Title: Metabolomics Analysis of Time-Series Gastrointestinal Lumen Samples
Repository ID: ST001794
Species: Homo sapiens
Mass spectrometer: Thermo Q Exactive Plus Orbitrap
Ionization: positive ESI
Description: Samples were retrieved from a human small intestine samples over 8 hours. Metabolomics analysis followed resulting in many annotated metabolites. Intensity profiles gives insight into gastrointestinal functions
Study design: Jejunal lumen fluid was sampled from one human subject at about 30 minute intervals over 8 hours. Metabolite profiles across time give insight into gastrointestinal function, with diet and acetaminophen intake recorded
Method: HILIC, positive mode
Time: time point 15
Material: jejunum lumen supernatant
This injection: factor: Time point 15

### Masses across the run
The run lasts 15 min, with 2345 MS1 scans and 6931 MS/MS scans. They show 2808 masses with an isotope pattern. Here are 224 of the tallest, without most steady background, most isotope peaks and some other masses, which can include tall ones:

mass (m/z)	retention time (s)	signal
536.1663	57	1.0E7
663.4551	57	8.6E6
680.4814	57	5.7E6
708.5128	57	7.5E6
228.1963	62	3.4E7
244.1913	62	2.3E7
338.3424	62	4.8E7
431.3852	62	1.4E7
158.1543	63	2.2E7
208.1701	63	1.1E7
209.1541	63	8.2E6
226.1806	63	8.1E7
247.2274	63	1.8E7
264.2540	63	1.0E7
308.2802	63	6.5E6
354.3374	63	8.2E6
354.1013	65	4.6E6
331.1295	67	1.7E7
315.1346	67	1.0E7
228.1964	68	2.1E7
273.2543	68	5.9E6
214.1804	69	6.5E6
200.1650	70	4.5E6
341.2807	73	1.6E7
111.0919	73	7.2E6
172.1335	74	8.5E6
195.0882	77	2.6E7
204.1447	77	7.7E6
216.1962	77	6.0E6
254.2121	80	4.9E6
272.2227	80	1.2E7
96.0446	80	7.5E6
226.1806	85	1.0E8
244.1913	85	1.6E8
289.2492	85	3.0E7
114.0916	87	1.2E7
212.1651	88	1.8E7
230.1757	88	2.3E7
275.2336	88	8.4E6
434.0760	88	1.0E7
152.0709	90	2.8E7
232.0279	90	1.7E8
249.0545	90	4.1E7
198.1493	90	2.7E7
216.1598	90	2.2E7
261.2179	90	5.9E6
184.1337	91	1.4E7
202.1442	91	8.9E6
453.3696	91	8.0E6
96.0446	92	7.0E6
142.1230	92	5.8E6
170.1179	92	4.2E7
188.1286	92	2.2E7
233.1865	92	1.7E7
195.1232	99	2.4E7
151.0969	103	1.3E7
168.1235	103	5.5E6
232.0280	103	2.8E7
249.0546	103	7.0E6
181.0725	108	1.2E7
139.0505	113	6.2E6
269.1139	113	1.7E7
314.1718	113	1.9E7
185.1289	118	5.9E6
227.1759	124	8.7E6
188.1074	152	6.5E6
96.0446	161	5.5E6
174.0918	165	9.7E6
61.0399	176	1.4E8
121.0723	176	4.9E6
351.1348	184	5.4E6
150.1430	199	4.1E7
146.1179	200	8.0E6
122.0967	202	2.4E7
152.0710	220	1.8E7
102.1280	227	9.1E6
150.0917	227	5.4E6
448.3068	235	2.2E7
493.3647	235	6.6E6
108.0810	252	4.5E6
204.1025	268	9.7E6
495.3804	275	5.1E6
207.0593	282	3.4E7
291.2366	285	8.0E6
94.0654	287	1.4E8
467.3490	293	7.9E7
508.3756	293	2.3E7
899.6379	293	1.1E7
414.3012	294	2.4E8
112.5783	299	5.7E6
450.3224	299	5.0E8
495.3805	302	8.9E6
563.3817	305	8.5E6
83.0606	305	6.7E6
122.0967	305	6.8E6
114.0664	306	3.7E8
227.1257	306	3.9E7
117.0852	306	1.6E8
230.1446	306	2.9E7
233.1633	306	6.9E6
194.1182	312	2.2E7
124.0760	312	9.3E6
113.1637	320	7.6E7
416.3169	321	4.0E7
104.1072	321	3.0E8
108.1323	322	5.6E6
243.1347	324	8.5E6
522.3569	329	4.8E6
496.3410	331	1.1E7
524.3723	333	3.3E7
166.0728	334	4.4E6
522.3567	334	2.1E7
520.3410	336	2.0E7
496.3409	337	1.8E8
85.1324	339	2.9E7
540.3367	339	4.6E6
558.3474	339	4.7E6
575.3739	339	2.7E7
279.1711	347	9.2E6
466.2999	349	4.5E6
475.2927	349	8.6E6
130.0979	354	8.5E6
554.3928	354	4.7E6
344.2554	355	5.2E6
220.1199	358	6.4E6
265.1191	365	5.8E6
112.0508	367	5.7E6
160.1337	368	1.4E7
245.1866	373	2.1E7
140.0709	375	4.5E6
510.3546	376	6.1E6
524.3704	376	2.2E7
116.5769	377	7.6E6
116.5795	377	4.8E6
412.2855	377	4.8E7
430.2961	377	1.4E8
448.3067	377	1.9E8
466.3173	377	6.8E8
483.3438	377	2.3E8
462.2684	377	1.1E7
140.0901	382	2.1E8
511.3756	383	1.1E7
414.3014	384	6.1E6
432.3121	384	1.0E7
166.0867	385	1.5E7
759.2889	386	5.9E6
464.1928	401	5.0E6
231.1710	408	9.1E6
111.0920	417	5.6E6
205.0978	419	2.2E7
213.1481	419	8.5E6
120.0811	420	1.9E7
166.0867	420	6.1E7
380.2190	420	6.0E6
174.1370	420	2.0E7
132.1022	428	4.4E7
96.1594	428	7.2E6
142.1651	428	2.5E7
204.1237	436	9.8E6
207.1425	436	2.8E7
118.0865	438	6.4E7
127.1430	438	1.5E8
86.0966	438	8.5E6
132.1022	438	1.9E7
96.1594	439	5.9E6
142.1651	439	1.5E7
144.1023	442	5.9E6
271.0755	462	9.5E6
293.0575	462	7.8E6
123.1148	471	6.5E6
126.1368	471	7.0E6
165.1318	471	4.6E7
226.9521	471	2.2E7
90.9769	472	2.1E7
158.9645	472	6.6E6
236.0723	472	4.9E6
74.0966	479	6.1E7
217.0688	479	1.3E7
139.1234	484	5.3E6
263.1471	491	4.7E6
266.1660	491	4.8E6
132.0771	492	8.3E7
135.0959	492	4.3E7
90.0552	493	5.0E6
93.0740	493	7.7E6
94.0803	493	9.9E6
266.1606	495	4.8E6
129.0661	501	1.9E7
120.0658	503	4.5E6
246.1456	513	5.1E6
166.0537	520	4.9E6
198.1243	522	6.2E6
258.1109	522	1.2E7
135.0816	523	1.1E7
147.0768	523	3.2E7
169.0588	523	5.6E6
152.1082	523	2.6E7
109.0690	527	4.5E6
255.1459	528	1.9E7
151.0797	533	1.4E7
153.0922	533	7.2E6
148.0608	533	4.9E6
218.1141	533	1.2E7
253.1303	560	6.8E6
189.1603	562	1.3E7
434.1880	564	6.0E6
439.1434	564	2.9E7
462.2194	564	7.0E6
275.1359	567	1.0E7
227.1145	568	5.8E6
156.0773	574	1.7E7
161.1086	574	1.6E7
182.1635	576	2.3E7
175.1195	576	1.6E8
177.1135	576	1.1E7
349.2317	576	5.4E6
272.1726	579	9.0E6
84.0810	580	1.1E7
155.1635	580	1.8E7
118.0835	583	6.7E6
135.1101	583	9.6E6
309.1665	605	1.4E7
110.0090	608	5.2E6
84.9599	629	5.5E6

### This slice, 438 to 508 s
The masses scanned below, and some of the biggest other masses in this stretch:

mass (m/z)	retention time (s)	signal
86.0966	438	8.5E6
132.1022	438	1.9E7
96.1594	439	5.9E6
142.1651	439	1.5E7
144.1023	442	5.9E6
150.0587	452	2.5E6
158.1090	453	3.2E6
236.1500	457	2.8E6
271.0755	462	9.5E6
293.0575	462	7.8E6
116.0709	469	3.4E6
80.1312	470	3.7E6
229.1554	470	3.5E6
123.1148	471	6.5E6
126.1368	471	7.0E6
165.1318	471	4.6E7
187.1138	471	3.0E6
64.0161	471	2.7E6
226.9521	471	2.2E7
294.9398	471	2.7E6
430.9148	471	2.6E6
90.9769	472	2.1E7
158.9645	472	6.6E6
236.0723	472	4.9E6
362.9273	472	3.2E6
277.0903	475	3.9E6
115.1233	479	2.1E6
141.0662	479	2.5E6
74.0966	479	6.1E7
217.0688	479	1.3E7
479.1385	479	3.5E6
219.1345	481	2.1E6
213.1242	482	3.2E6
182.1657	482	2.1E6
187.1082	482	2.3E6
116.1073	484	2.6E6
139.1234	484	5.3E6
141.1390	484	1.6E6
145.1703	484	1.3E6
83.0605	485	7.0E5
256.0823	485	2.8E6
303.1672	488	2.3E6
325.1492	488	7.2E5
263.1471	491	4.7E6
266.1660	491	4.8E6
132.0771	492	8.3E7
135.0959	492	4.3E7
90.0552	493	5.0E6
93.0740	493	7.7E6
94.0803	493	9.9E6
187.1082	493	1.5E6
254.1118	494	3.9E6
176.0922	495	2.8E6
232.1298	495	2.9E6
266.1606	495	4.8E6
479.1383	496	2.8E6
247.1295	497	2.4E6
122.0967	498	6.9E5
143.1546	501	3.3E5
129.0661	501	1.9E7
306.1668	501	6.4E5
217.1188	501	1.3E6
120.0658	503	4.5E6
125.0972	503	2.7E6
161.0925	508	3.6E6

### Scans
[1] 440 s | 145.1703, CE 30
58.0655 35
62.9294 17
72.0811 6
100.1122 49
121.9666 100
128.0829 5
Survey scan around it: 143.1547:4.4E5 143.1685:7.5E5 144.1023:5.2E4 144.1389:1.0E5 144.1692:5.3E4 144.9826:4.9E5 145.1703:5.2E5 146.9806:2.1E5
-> Losses from the precursor: C2H7N to 100.1122. Peaks explained: 100.1122 C6H14N+, 72.0811 C4H10N+, 58.0655 C3H8N+. C8H21N2+; most likely C8H20N2 as [M+H]+. No structure assigned. Some main peaks are unassigned, so the spectrum may be mixed.

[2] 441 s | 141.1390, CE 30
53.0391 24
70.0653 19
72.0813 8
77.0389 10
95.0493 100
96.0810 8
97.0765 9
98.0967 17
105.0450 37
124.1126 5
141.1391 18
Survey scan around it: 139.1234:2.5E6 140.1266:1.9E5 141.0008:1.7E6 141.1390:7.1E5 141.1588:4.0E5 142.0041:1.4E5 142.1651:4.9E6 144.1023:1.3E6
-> C8H17N2+; most likely C8H16N2 as [M+H]+. No structure assigned. Some main peaks are unassigned, so the spectrum may be mixed. The spectrum may be mixed.

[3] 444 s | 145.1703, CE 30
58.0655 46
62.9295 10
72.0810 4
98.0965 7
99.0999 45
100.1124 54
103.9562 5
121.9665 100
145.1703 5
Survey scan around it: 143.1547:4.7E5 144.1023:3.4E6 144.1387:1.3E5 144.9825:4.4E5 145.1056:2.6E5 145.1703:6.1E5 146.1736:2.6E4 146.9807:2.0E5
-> Losses from the precursor: C2H7N to 100.1124. Fragment formulas: 100.1124 C6H14N+, 58.0655 C3H8N+. Tentative composition C8H21N2+. Some main peaks are unassigned, so the spectrum may be mixed. The spectrum may be mixed.

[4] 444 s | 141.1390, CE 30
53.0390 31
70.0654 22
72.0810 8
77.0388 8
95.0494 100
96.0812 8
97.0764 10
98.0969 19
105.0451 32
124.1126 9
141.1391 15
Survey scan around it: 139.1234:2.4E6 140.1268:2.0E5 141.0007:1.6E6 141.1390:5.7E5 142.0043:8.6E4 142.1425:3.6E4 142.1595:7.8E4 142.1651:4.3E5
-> C8H17N2+; most likely C8H16N2 as [M+H]+. No structure assigned. Some main peaks are unassigned, so the spectrum may be mixed. The spectrum may be mixed.

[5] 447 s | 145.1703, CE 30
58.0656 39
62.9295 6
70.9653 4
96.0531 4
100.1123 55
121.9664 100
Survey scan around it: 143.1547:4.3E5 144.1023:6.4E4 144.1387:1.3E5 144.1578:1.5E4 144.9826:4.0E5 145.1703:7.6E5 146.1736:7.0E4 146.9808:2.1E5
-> Losses from the precursor: C2H7N to 100.1123. C8H21N2+; most likely C8H20N2 as [M+H]+. No structure assigned. Some main peaks are unassigned, so the spectrum may be mixed.

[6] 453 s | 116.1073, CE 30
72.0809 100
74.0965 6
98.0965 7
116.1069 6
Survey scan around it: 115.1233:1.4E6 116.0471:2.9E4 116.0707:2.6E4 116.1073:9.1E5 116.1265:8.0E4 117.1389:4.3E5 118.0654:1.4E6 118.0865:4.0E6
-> Composition C6H14NO+; not identified further. Confidence 1.00.

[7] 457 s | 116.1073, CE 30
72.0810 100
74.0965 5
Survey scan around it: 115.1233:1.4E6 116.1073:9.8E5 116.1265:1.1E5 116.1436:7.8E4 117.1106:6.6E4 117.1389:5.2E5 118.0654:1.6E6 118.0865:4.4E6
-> Composition C6H14NO+; not identified further. Confidence 1.00.

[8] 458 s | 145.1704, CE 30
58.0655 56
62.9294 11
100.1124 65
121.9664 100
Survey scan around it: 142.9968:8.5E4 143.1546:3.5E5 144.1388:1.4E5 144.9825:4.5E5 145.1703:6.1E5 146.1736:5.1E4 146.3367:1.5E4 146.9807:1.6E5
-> Losses from the precursor: C2H7N to 100.1124. Tentative composition C8H21N2+. Confidence 0.71.
Chance of each structure for C8H20N2 [M+H]+: 1-N,1-N,3-N,3-N-tetramethylbutane-1,3-diamine, CC(CCN(C)C)N(C)C: 0.10; N',N'-dimethylhexane-1,6-diamine, CN(C)CCCCCCN: 0.07; N,N'-diethylbutane-1,4-diamine, CCNCCCCNCC: 0.04; something else: 0.79

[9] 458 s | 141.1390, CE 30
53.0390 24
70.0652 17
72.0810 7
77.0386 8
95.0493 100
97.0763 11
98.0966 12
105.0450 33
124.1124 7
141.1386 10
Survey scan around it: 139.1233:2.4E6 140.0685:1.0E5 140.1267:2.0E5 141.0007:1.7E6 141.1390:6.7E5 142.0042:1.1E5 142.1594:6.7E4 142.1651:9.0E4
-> C8H17N2+; most likely C8H16N2 as [M+H]+. No structure assigned. Some main peaks are unassigned, so the spectrum may be mixed. The spectrum may be mixed.

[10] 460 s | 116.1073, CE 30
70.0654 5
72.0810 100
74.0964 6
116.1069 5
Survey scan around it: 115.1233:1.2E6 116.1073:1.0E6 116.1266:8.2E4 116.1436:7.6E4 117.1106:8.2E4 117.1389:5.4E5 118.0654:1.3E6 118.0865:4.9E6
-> Composition C6H14NO+; not identified further. Confidence 1.00.

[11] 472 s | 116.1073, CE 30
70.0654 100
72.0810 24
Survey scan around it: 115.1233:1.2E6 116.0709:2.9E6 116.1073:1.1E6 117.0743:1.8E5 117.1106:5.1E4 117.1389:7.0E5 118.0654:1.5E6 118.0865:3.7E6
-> Losses from the precursor: C2H6O to 70.0654. Composition C6H14NO+; not identified further. A better scan would help confirm this. Confidence 0.98. The spectrum may be mixed.

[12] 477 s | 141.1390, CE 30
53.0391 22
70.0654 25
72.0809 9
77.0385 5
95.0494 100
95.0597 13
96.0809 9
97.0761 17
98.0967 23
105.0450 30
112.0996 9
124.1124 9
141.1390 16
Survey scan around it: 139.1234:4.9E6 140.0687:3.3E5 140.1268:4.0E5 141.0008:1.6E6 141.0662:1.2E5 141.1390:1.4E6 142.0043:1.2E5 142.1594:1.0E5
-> Peaks explained: 124.1124 C8H14N+, 98.0967 C6H12N+, 97.0761 C5H9N2+, 96.0809 C6H10N+, 70.0654 C4H8N+, 53.0391 C4H5+. C8H17N2+; most likely C8H16N2 as [M+H]+. No structure assigned. The spectrum may be mixed.

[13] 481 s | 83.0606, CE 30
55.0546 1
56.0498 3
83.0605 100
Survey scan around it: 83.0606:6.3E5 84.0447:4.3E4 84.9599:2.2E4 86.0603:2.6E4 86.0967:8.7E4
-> Losses from the precursor: HCN to 56.0498. C4H7N2+; most likely C4H6N2 as [M+H]+. No structure assigned. A better scan would help confirm this. Confidence 0.86.
Chance of each structure for C4H6N2 [M+H]+: Fomepizole, Cc1cn[nH]c1: 0.31; 4-methylimidazole, Cc1cnc[nH]1: 0.05; N-methylpyrazole, Cn1cccn1: 0.03; 5-methyl-1H-pyrazole, Cc1ccn[nH]1: 0.03; 1-Methylimidazole, Cn1ccnc1: 0.03; something else: 0.55

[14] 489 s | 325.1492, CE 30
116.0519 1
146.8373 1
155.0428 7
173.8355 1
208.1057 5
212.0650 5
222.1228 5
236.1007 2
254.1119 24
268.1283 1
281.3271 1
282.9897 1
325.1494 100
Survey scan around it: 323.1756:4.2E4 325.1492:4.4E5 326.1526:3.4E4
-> Tentative composition C12H22N4NaO5+. Confidence 0.80.
Chance of each structure for C12H22N4O5 [M+Na]+: CC(N)C(=O)NC(C)C(=O)NC(C)C(=O)NC(C)C(=O)O: 0.19; CC(C)CC(NC(=O)CN)C(=O)NCC(=O)NCC(=O)O: 0.05; something else: 0.76

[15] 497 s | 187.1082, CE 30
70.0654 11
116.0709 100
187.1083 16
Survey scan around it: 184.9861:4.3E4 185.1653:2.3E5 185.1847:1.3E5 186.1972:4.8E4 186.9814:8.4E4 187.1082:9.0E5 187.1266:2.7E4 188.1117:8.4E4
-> Fragment formulas: 116.0709 C5H10NO2+, 70.0654 C4H8N+. C8H15N2O3+; most likely C8H14N2O3 as [M+H]+. No structure assigned. Confidence 0.89.
Chance of each structure for C8H14N2O3 [M+H]+: Alanyl-proline, CC(N)C(=O)N1CCCC1C(=O)O: 0.14; 1-[2-(methylamino)acetyl]pyrrolidine-2-carboxylic acid, CNCC(=O)N1CCCC1C(=O)O: 0.04; something else: 0.82

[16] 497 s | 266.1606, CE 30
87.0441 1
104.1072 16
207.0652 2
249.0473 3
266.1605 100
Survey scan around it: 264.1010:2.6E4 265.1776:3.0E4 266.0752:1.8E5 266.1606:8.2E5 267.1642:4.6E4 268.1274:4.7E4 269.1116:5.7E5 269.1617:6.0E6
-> Losses from the precursor: C6H10O5 to 104.1072. Fragments: 104.1072 C5H14NO+, 87.0441 C4H7O2+. C11H24NO6+; most likely C11H24NO6 as [M]+. No structure assigned. Confidence 0.86.
Chance of each structure: C[N+](C)(C)CCOC1OC(CO)C(O)C(O)C1O as [M]+: 0.46; 5-aminopentyl beta-mannopyranoside, NCCCCCOC1OC(CO)C(O)C(O)C1O as [M+H]+: 0.09; C[N+](C)(C)CCOCC1OC(O)C(O)C(O)C1O as [M]+: 0.04; something else: 0.41

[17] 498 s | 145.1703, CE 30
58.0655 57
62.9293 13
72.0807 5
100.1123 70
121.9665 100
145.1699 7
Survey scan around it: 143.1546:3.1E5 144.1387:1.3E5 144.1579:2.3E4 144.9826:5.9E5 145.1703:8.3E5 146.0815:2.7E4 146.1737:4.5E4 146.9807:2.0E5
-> Losses from the precursor: C2H7N to 100.1123. Fragments: 100.1123 C6H14N+, 72.0807 C4H10N+, 58.0655 C3H8N+. Tentative composition C8H21N2+. Confidence 0.71.
Chance of each structure for C8H20N2 [M+H]+: 1-N,1-N,3-N,3-N-tetramethylbutane-1,3-diamine, CC(CCN(C)C)N(C)C: 0.10; N',N'-dimethylhexane-1,6-diamine, CN(C)CCCCCCN: 0.07; N,N'-diethylbutane-1,4-diamine, CCNCCCCNCC: 0.04; something else: 0.79

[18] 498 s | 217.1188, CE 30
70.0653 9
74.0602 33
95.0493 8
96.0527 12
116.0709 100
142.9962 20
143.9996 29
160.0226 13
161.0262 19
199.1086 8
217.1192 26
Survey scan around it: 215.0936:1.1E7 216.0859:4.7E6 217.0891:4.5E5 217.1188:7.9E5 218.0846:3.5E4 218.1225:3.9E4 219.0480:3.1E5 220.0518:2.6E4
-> Fragment formulas: 116.0709 C5H10NO2+, 74.0602 C3H8NO+. [M+H]+ of C9H16N2O4; a weak lead is H-thr-pro-oh, CC(O)C(N)C(=O)N1CCCC1C(=O)O or something close to it. Confidence 0.64. Likely class: Carboxylic acids and derivatives.

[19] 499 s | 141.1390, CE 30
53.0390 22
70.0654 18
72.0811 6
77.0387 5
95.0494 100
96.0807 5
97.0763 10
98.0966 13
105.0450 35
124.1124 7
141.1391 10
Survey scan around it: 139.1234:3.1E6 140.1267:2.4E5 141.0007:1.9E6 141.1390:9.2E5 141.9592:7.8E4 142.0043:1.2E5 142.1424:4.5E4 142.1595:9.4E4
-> C8H17N2+; most likely C8H16N2 as [M+H]+. No structure assigned. Some main peaks are unassigned, so the spectrum may be mixed. The spectrum may be mixed.

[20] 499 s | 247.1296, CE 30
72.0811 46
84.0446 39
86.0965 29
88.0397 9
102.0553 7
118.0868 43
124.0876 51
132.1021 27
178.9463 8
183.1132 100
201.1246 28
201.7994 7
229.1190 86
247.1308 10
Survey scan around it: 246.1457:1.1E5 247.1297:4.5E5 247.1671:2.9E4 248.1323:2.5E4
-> Losses from the precursor: H2O to 229.1190, CH2O2 to 201.1246, CH2O2 + H2O to 183.1132, C5H7NO3 to 118.0868. [M+H]+ of C10H18N2O5; a weak lead is H-glu-val-oh, CC(C)C(NC(=O)C(N)CCC(=O)O)C(=O)O or something close to it. Confidence 0.51.

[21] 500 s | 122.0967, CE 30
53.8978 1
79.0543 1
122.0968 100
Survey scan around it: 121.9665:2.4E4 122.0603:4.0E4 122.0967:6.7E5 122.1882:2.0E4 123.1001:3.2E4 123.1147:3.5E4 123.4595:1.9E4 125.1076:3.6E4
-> Composition C8H12N+; not identified further. A better scan would help confirm this. Confidence 0.98.

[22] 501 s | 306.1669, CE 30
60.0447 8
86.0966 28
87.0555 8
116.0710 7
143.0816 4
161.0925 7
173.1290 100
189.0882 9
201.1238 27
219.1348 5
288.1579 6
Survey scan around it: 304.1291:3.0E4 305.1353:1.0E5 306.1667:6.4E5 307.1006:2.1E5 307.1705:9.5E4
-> [M+H]+ of C12H23N3O6; a weak lead is Ser-Thr-Val, CC(C)C(NC(=O)C(NC(=O)C(N)CO)C(C)O)C(=O)O or something close to it. Confidence 0.51.
Chance of each structure for C12H23N3O6 [M+H]+: Ser-Thr-Val, CC(C)C(NC(=O)C(NC(=O)C(N)CO)C(C)O)C(=O)O: 0.36; something else: 0.64

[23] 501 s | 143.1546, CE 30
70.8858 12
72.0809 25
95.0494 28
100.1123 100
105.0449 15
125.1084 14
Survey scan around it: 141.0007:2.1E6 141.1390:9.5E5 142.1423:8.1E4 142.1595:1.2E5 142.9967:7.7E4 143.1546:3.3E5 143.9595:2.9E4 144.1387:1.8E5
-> Composition C8H19N2+; not identified further. A better scan would help confirm this. Confidence 0.97.

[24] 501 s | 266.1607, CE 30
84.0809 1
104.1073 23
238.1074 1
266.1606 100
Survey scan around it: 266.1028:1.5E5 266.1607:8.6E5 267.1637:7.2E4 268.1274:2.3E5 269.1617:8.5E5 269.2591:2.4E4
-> Losses from the precursor: C6H10O5 to 104.1073. Assigned product ions: 104.1073 C5H14NO+, 84.0809 C5H10N+. Tentative composition C11H24NO6+. Confidence 0.77.

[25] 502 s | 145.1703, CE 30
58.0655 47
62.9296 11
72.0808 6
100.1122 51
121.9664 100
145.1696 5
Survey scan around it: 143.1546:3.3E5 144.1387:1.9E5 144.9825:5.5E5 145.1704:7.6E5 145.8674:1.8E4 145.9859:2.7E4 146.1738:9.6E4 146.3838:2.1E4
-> Losses from the precursor: C2H7N to 100.1122. C8H21N2+; most likely C8H20N2 as [M+H]+. No structure assigned. Some main peaks are unassigned, so the spectrum may be mixed.

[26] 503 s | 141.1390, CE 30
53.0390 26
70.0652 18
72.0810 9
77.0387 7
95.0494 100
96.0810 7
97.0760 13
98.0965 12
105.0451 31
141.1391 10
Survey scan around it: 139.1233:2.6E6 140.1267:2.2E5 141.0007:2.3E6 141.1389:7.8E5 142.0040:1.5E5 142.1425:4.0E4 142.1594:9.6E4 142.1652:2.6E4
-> Assigned product ions: 97.0760 C5H9N2+, 70.0652 C4H8N+, 53.0390 C4H5+. C8H17N2+; most likely C8H16N2 as [M+H]+. No structure assigned. Some main peaks are unassigned, so the spectrum may be mixed. The spectrum may be mixed.

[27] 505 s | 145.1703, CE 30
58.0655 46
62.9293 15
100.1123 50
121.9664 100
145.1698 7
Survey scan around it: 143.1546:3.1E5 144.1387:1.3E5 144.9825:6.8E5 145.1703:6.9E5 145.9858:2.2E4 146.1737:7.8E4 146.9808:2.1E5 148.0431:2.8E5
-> Losses from the precursor: C2H7N to 100.1123. Fragment formulas: 100.1123 C6H14N+, 58.0655 C3H8N+. Tentative composition C8H21N2+. Some main peaks are unassigned, so the spectrum may be mixed.

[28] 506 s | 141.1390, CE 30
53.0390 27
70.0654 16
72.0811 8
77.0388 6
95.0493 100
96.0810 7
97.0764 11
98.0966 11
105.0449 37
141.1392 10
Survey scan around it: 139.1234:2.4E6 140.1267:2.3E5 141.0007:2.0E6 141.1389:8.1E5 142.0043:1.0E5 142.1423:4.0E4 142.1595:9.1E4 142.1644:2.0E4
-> C8H17N2+; most likely C8H16N2 as [M+H]+. No structure assigned. Some main peaks are unassigned, so the spectrum may be mixed. The spectrum may be mixed.

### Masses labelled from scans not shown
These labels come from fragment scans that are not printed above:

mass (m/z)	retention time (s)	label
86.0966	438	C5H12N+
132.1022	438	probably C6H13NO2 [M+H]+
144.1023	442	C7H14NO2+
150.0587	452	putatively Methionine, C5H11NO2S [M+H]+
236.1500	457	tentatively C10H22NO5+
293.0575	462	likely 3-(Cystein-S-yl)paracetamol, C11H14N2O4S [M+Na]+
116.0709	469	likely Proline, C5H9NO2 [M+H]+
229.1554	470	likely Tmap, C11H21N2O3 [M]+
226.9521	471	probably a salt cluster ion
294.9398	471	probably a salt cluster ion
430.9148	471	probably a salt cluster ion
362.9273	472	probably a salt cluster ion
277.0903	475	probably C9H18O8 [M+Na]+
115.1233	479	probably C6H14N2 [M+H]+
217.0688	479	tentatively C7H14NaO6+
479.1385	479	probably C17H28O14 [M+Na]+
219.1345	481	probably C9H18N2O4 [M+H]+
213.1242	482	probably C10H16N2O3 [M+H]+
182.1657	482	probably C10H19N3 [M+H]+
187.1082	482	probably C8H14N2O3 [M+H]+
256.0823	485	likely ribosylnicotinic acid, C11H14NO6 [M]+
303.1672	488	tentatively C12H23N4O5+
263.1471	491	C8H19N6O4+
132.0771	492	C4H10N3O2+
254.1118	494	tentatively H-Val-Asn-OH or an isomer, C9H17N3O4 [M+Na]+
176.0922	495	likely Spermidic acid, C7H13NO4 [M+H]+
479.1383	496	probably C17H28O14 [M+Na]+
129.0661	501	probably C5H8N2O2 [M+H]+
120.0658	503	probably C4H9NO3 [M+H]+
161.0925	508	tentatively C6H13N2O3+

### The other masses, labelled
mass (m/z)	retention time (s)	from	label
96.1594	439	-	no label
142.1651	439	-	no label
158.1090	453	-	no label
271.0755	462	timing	probably [M+H]+ of the molecule that gives 293.0575 (likely 3-(Cystein-S-yl)paracetamol)
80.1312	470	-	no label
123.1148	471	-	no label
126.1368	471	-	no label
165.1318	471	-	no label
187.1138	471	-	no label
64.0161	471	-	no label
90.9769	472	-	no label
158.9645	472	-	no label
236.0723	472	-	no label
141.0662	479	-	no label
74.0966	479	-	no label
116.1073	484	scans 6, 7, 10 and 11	C6H14NO+
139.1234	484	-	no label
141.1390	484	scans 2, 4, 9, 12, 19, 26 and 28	probably C8H16N2 [M+H]+ (the spectrum may be mixed)
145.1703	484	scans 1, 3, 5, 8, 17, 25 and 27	probably C8H20N2 [M+H]+ (the spectrum may be mixed)
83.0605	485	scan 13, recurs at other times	probably C4H6N2 [M+H]+ (perhaps background, or a peak's tail)
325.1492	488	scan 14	tentatively C12H22N4NaO5+
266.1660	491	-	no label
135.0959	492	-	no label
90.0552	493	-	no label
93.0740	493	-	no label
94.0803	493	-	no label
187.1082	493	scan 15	probably C8H14N2O3 [M+H]+
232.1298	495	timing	probably [M+H]+ of the molecule that gives 254.1118 (tentatively H-Val-Asn-OH or an isomer)
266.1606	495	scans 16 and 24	probably C11H24NO6 [M]+
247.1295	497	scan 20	tentatively H-glu-val-oh or an isomer, C10H18N2O5 [M+H]+
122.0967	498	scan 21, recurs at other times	probably C8H12N+ (perhaps background, or a peak's tail)
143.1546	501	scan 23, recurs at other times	probably C8H19N2+ (perhaps background, or a peak's tail)
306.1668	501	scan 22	tentatively Ser-Thr-Val or an isomer, C12H23N3O6 [M+H]+
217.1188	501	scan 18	tentatively H-thr-pro-oh or an isomer, C9H16N2O4 [M+H]+
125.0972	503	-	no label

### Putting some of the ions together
- At 462 s, 2 masses probably come from one molecule, likely 3-(Cystein-S-yl)paracetamol (C11H14N2O4S): 293.0575 [M+Na]+ and 271.0755 [M+H]+.
- At 494 s, 2 masses probably come from one molecule, tentatively H-Val-Asn-OH or an isomer (C9H17N3O4): 254.1118 [M+Na]+ and 232.1298 [M+H]+.